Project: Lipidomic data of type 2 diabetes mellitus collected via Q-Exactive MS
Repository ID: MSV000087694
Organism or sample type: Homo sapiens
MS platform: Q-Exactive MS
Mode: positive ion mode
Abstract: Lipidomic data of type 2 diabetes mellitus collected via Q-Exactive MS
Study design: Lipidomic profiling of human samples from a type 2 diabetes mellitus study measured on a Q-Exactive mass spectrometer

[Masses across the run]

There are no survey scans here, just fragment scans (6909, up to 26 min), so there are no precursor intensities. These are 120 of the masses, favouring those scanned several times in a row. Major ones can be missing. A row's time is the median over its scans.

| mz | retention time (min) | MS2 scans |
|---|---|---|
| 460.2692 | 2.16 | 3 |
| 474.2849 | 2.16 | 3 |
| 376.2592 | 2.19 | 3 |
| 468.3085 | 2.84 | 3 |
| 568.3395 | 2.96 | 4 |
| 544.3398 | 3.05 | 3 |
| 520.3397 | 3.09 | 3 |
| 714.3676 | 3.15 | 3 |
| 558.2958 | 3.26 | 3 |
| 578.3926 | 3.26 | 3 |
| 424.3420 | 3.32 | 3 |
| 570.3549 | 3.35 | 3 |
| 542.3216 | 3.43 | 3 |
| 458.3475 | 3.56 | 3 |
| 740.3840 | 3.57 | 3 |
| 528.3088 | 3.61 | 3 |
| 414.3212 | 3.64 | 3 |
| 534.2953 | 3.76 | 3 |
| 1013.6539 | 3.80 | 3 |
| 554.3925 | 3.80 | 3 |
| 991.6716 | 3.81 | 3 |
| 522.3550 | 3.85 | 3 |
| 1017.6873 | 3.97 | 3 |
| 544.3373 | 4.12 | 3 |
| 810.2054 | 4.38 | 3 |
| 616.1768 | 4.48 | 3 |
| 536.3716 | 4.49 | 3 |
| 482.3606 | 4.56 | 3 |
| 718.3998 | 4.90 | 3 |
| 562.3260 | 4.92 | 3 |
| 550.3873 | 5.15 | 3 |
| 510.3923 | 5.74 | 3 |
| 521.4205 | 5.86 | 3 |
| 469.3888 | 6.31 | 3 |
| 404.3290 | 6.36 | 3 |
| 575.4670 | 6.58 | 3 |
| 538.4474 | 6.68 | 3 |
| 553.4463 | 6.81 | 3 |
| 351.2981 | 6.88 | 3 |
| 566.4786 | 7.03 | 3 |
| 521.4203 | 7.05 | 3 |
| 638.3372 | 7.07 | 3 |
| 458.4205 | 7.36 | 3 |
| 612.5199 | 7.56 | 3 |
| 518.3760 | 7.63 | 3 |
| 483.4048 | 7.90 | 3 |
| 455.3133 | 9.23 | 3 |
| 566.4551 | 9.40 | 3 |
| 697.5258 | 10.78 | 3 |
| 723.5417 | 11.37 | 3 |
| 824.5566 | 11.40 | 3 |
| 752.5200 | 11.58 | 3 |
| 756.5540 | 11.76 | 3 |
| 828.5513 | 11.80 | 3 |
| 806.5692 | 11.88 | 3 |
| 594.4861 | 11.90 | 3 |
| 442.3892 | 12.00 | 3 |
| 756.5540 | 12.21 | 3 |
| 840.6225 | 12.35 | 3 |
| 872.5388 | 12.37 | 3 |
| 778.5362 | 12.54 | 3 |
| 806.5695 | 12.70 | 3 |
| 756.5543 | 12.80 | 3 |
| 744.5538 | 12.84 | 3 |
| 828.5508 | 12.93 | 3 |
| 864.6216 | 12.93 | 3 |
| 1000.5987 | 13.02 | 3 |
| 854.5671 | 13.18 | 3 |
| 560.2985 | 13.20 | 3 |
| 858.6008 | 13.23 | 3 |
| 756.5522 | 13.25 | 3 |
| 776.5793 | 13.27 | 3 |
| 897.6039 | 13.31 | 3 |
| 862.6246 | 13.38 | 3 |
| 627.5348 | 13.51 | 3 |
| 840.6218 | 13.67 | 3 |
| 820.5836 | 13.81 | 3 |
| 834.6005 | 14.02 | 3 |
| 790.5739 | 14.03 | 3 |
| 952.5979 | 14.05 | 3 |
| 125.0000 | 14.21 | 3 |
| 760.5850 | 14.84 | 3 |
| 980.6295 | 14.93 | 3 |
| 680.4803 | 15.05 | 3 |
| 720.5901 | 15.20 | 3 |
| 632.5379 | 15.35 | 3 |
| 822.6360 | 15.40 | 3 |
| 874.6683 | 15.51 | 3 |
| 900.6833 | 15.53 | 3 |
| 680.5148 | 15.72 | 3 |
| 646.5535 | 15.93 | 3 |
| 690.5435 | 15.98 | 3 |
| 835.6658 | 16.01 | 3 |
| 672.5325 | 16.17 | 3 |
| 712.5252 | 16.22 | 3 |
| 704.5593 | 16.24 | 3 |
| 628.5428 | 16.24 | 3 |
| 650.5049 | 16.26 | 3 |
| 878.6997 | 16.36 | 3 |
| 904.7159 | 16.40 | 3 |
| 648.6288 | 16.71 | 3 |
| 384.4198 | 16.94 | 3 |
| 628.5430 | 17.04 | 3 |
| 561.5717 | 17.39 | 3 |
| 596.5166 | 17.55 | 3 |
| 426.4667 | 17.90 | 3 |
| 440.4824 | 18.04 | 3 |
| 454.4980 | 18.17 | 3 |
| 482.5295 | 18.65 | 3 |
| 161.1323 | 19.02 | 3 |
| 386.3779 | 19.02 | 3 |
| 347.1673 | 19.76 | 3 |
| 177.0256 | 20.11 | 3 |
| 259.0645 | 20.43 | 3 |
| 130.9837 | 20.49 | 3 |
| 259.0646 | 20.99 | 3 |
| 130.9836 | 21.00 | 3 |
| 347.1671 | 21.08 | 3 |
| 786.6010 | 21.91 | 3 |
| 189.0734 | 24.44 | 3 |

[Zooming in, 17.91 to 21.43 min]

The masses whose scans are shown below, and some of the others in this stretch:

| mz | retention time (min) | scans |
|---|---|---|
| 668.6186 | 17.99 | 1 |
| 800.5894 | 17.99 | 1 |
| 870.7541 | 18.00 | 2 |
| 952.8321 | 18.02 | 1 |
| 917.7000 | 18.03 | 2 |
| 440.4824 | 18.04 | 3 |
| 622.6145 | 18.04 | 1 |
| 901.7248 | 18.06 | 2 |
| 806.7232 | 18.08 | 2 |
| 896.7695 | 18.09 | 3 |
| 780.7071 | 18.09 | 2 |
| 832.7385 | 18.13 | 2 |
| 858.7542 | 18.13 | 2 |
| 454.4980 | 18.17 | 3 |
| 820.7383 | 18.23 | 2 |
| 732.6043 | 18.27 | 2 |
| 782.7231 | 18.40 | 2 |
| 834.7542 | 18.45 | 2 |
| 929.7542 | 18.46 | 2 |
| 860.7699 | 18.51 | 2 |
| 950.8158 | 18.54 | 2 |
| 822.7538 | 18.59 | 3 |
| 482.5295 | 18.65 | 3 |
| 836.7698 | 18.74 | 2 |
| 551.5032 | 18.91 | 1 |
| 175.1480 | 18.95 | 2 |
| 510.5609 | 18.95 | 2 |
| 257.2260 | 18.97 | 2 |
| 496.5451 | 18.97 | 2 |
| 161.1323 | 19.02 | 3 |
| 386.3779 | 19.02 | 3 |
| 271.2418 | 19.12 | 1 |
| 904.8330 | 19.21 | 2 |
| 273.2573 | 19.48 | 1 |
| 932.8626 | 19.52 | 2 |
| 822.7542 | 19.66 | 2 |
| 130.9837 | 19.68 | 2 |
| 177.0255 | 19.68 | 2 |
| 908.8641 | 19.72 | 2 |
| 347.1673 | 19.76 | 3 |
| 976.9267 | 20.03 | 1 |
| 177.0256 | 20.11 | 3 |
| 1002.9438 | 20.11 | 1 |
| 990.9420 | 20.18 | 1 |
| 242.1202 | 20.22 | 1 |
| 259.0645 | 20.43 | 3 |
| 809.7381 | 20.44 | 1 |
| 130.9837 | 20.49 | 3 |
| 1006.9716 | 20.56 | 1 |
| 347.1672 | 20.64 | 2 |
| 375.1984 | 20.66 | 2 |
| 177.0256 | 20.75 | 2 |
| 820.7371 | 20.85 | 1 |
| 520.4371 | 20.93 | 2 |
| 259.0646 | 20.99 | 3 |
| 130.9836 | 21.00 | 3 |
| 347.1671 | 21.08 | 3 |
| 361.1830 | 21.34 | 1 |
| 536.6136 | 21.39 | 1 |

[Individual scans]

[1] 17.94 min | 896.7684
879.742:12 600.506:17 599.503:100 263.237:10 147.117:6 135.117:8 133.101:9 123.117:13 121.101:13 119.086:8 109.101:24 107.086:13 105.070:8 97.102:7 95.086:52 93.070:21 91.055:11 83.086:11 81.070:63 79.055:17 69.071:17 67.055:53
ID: Level 3: TG 54:6 | C57H98O6 | [M+NH4]+.
Peak assignments: 147.117 C11H15+; 135.117 C10H15+; 133.101 C10H13+; 123.117 C9H15+; 121.101 C9H13+; 119.086 C9H11+; 109.101 C8H13+; 107.086 C8H11+; 105.070 C8H9+; 97.102 C7H13+; 95.086 C7H11+; 93.070 C7H9+; 91.055 C7H7+; 83.086 C6H11+; 81.070 C6H9+; 79.055 C6H7+; 69.071 C5H9+; 67.055 C5H7+

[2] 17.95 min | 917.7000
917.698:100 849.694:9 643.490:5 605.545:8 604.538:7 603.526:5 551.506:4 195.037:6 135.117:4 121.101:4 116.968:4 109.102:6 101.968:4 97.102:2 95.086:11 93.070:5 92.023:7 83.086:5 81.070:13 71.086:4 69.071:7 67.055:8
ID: Comes out with scan 1, and together they fit one molecule, C57H98O6, as [M+NH4]+ there and [M+K]+ here. So this ion is probably C57H98KO6+.
Peak assignments: 917.698 C57H98KO6+ (precursor); 605.545 C41H74K+; 551.506 C35H67O4+; 135.117 C10H15+; 121.101 C9H13+; 109.102 C8H13+; 97.102 C7H13+; 95.086 C7H11+; 93.070 C7H9+; 83.086 C6H11+; 81.070 C6H9+; 71.086 C5H11+; 69.071 C5H9+; 67.055 C5H7+

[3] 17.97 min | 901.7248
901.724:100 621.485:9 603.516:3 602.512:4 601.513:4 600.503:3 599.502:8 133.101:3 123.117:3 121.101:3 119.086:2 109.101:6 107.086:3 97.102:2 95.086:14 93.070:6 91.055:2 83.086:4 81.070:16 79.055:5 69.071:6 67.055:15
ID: Comes out with scan 1, and the two masses fit one molecule, C57H98O6, as [M+NH4]+ there and [M+Na]+ here. That would make the ion C57H98NaO6+.
Peak assignments: 901.724 C57H98NaO6+ (precursor); 603.516 C42H67O2+; 599.502 C37H68NaO4+; 133.101 C10H13+; 123.117 C9H15+; 121.101 C9H13+; 119.086 C9H11+; 109.101 C8H13+; 107.086 C8H11+; 97.102 C7H13+; 95.086 C7H11+; 93.070 C7H9+; 91.055 C7H7+; 83.086 C6H11+; 81.070 C6H9+; 79.055 C6H7+; 69.071 C5H9+; 67.055 C5H7+

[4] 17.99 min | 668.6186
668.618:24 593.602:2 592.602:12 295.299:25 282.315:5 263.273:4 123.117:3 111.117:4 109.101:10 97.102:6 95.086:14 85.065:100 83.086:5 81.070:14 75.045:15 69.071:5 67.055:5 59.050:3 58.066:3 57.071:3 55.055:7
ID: Best ion formula, uncertain: C41H82NO5+. (p = 0.86).
Peak assignments: 668.618 C41H82NO5+ (precursor); 109.101 C8H13+; 97.102 C7H13+; 95.086 C7H11+; 85.065 C5H9O+; 83.086 C6H11+; 81.070 C6H9+; 75.045 C3H7O2+; 69.071 C5H9+; 67.055 C5H7+; 55.055 C4H7+

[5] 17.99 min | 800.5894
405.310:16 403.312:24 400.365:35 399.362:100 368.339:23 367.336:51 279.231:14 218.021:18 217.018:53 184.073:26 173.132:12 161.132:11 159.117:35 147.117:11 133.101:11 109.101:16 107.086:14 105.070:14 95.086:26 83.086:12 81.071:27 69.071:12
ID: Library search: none. No formula scored well. Fragments with one fitting formula: 133.101 C10H13+, 109.101 C8H13+, 107.086 C8H11+, 105.070 C8H9+, 95.086 C7H11+, 83.086 C6H11+, 81.071 C6H9+, 69.071 C5H9+.

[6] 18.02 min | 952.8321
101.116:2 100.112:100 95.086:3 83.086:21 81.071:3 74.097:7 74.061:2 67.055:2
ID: Best ion formula, uncertain: C61H110NO6+. (p = 0.58).
Peak assignments: 83.086 C6H11+

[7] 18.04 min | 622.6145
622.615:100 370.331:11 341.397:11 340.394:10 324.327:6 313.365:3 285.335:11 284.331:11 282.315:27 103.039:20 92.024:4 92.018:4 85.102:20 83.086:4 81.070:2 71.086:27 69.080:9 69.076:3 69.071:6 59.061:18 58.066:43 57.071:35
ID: Best ion formula, uncertain: C40H80NO3+. A better scan would help confirm this. (p = 0.87).
Peak assignments: 622.615 C40H80NO3+ (precursor); 324.327 C21H42NO+; 103.039 C4H7O3+; 85.102 C6H13+; 83.086 C6H11+; 81.070 C6H9+; 71.086 C5H11+; 69.071 C5H9+; 58.066 C3H8N+; 57.071 C4H9+

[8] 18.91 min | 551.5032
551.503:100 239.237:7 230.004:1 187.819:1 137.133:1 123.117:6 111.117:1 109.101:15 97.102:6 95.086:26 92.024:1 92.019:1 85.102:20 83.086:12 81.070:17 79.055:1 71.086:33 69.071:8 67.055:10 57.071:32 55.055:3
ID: Ion formula C35H67O4+; adduct and structure open. (p = 1.00).
Peak assignments: 551.503 C35H67O4+ (precursor); 137.133 C10H17+; 123.117 C9H15+; 109.101 C8H13+; 97.102 C7H13+; 95.086 C7H11+; 85.102 C6H13+; 83.086 C6H11+; 81.070 C6H9+; 71.086 C5H11+; 69.071 C5H9+; 67.055 C5H7+; 57.071 C4H9+; 55.055 C4H7+

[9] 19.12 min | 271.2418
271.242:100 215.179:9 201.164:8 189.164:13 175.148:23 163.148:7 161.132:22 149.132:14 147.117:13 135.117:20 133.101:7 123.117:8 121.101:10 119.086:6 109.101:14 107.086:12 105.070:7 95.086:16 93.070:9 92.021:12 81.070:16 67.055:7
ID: Ion formula C20H31+; adduct and structure open. (p = 1.00).
Peak assignments: 271.242 C20H31+ (precursor); 215.179 C16H23+; 201.164 C15H21+; 189.164 C14H21+; 175.148 C13H19+; 149.132 C11H17+; 147.117 C11H15+; 135.117 C10H15+; 133.101 C10H13+; 123.117 C9H15+; 121.101 C9H13+; 119.086 C9H11+; 109.101 C8H13+; 107.086 C8H11+; 105.070 C8H9+; 95.086 C7H11+; 93.070 C7H9+; 81.070 C6H9+; 67.055 C5H7+

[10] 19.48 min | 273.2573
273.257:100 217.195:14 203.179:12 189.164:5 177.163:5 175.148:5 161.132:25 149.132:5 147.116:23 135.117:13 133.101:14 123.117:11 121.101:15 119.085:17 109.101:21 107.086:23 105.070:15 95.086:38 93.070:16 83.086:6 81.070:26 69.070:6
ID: Best ion formula, uncertain: C20H33+. (p = 0.74).
Peak assignments: 273.257 C20H33+ (precursor); 217.195 C16H25+; 203.179 C15H23+; 189.164 C14H21+; 177.163 C13H21+; 175.148 C13H19+; 149.132 C11H17+; 147.116 C11H15+; 135.117 C10H15+; 133.101 C10H13+; 123.117 C9H15+; 121.101 C9H13+; 119.085 C9H11+; 109.101 C8H13+; 107.086 C8H11+; 105.070 C8H9+; 95.086 C7H11+; 93.070 C7H9+; 83.086 C6H11+; 81.070 C6H9+; 69.070 C5H9+

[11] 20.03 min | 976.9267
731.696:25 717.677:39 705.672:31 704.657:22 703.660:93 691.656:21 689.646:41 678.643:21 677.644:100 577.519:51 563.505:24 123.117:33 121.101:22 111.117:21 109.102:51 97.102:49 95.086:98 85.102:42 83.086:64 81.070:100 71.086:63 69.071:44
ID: Ion formula C62H122NO6+; adduct and structure open. (p = 0.99).
Peak assignments: 731.696 C48H91O4+; 717.677 C47H89O4+; 704.657 C45H86NO4+; 703.660 C46H87O4+; 689.646 C45H85O4+; 678.643 C43H84NO4+; 577.519 C37H69O4+; 563.505 C36H67O4+; 123.117 C9H15+; 121.101 C9H13+; 111.117 C8H15+; 109.102 C8H13+; 97.102 C7H13+; 95.086 C7H11+; 85.102 C6H13+; 83.086 C6H11+; 81.070 C6H9+; 71.086 C5H11+; 69.071 C5H9+

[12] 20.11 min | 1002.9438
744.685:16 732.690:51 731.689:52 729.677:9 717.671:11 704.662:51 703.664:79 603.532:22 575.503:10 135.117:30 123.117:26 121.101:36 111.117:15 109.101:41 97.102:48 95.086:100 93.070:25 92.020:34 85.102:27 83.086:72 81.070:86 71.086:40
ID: Ion formula C64H124NO6+; adduct and structure open. (p = 0.91).
Peak assignments: 732.690 C47H90NO4+; 729.677 C48H89O4+; 703.664 C46H87O4+; 135.117 C10H15+; 123.117 C9H15+; 121.101 C9H13+; 111.117 C8H15+; 109.101 C8H13+; 97.102 C7H13+; 95.086 C7H11+; 93.070 C7H9+; 85.102 C6H13+; 83.086 C6H11+; 81.070 C6H9+; 71.086 C5H11+

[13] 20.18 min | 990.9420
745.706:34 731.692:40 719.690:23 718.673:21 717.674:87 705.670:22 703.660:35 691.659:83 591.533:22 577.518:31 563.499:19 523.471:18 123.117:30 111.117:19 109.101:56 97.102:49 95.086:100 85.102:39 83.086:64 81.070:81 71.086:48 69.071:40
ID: Ion formula C63H124NO6+; adduct and structure open. (p = 0.98).
Peak assignments: 731.692 C48H91O4+; 718.673 C46H88NO4+; 123.117 C9H15+; 111.117 C8H15+; 109.101 C8H13+; 97.102 C7H13+; 95.086 C7H11+; 85.102 C6H13+; 83.086 C6H11+; 81.070 C6H9+; 71.086 C5H11+; 69.071 C5H9+

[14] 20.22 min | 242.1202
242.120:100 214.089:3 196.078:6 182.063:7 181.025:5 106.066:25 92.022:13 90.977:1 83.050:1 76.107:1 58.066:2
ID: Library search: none. No formula scored well. Losses from the precursor: C2H4 to 214.089, C2H6O to 196.078. Fragments with one fitting formula: 106.066 C7H8N+, 58.066 C3H8N+.

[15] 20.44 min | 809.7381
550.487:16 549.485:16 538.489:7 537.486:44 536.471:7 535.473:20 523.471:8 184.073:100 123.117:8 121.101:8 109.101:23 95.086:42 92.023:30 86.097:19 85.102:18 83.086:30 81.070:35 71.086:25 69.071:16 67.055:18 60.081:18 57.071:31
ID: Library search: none. No formula scored well. Fragments with one fitting formula: 123.117 C9H15+, 121.101 C9H13+, 109.101 C8H13+, 95.086 C7H11+, 86.097 C5H12N+, 85.102 C6H13+, 83.086 C6H11+, 81.070 C6H9+, 71.086 C5H11+, 69.071 C5H9+, 67.055 C5H7+, 60.081 C3H10N+.

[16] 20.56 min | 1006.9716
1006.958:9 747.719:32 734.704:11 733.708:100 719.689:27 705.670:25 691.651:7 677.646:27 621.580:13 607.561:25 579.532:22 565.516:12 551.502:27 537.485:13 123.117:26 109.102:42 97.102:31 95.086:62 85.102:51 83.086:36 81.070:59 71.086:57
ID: Likely formula C64H124O6 ([M+NH4]+, ion C64H128NO6+). (p = 0.99).
Peak assignments: 734.704 C47H92NO4+; 733.708 C48H93O4+; 677.646 C44H85O4+; 123.117 C9H15+; 109.102 C8H13+; 97.102 C7H13+; 95.086 C7H11+; 85.102 C6H13+; 83.086 C6H11+; 81.070 C6H9+; 71.086 C5H11+

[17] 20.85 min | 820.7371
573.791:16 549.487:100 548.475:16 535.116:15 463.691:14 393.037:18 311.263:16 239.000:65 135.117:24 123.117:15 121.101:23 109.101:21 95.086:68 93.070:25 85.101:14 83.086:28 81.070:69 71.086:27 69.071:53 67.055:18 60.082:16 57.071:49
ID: Best ion formula, uncertain: C51H98NO6+. (p = 0.74).
Peak assignments: 135.117 C10H15+; 123.117 C9H15+; 121.101 C9H13+; 109.101 C8H13+; 95.086 C7H11+; 93.070 C7H9+; 85.101 C6H13+; 83.086 C6H11+; 81.070 C6H9+; 71.086 C5H11+; 69.071 C5H9+; 67.055 C5H7+; 57.071 C4H9+

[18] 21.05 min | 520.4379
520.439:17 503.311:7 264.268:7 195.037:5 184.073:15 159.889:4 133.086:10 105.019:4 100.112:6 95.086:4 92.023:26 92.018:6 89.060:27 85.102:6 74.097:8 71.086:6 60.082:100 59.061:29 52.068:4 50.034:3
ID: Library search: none. No formula scored well. Fragments with one fitting formula: 100.112 C6H14N+, 89.060 C4H9O2+, 85.102 C6H13+, 74.097 C4H12N+, 71.086 C5H11+. Commonly read as 89.060 (polyethylene glycol unit), though other structures fit.

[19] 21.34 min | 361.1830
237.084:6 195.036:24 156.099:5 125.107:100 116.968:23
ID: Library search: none. Formula candidates: C13H25N6O6+ 0.15. Fragments with one fitting formula: 125.107 C7H13N2+.

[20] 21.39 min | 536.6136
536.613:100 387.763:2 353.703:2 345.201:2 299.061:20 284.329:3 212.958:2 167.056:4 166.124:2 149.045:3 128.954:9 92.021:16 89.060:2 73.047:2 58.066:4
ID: Likely siloxane background ion. (p = 0.95)

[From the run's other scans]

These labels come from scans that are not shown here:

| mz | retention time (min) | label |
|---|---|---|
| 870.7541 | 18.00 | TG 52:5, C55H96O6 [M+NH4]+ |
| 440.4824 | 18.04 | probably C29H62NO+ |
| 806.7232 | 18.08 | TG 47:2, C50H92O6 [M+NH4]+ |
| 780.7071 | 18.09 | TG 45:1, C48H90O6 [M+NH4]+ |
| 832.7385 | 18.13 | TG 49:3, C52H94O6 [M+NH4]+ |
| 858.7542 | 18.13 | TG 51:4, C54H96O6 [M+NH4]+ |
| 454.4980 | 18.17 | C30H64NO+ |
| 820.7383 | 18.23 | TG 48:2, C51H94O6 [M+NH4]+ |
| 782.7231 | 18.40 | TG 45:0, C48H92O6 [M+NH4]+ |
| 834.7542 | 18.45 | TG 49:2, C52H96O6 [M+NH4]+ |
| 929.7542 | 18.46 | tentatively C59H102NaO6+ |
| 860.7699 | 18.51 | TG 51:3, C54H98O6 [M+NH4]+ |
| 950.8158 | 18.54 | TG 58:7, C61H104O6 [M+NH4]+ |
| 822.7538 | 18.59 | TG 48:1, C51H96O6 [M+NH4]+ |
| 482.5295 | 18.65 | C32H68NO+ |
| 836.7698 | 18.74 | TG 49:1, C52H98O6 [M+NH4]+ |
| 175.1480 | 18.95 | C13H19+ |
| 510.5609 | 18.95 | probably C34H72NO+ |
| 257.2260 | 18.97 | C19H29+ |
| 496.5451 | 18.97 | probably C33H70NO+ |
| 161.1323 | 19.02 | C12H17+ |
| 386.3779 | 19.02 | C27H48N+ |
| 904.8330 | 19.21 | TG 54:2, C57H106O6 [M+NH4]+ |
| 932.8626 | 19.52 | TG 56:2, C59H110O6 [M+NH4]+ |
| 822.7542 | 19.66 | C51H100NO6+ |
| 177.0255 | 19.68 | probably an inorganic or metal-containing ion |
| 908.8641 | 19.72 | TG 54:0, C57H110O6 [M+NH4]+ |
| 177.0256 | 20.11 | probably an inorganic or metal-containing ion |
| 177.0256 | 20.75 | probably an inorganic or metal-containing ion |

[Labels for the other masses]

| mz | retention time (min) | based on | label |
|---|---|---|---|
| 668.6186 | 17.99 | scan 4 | tentatively C41H82NO5+ |
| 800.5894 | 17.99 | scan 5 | unlabelled |
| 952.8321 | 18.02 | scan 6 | tentatively C61H110NO6+ |
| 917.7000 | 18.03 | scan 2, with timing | probably [M+K]+ of the molecule that gives 896.7695 (TG 54:6) |
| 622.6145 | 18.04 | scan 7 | tentatively C40H80NO3+ |
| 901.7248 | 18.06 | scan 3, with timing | probably [M+Na]+ of the molecule that gives 896.7695 (TG 54:6) |
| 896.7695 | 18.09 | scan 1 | TG 54:6, C57H98O6 [M+NH4]+ |
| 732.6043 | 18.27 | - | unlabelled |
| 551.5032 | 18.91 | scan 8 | C35H67O4+ |
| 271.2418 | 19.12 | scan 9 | C20H31+ |
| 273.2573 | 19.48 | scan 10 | tentatively C20H33+ |
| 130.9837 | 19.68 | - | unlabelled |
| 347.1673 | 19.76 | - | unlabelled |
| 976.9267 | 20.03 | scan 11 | C62H122NO6+ |
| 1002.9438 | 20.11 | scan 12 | C64H124NO6+ |
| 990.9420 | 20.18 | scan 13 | C63H124NO6+ |
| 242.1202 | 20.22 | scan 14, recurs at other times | unlabelled (perhaps background, or a peak's tail) |
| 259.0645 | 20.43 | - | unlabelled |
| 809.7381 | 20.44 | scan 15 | unlabelled |
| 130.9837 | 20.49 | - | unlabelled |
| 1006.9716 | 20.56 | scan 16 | probably C64H124O6 [M+NH4]+ |
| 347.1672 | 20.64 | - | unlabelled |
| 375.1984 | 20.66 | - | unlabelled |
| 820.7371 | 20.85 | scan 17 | tentatively C51H98NO6+ |
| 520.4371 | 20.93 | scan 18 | unlabelled |
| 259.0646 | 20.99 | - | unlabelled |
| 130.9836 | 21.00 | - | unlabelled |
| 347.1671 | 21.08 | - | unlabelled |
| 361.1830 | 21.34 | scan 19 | unlabelled |
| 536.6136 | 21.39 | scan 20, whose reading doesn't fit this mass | unlabelled |

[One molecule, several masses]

- At 18.09 min, 3 masses probably come from one molecule, TG 54:6 (C57H98O6): 896.7695 [M+NH4]+, 901.7248 [M+Na]+ and 917.7000 [M+K]+.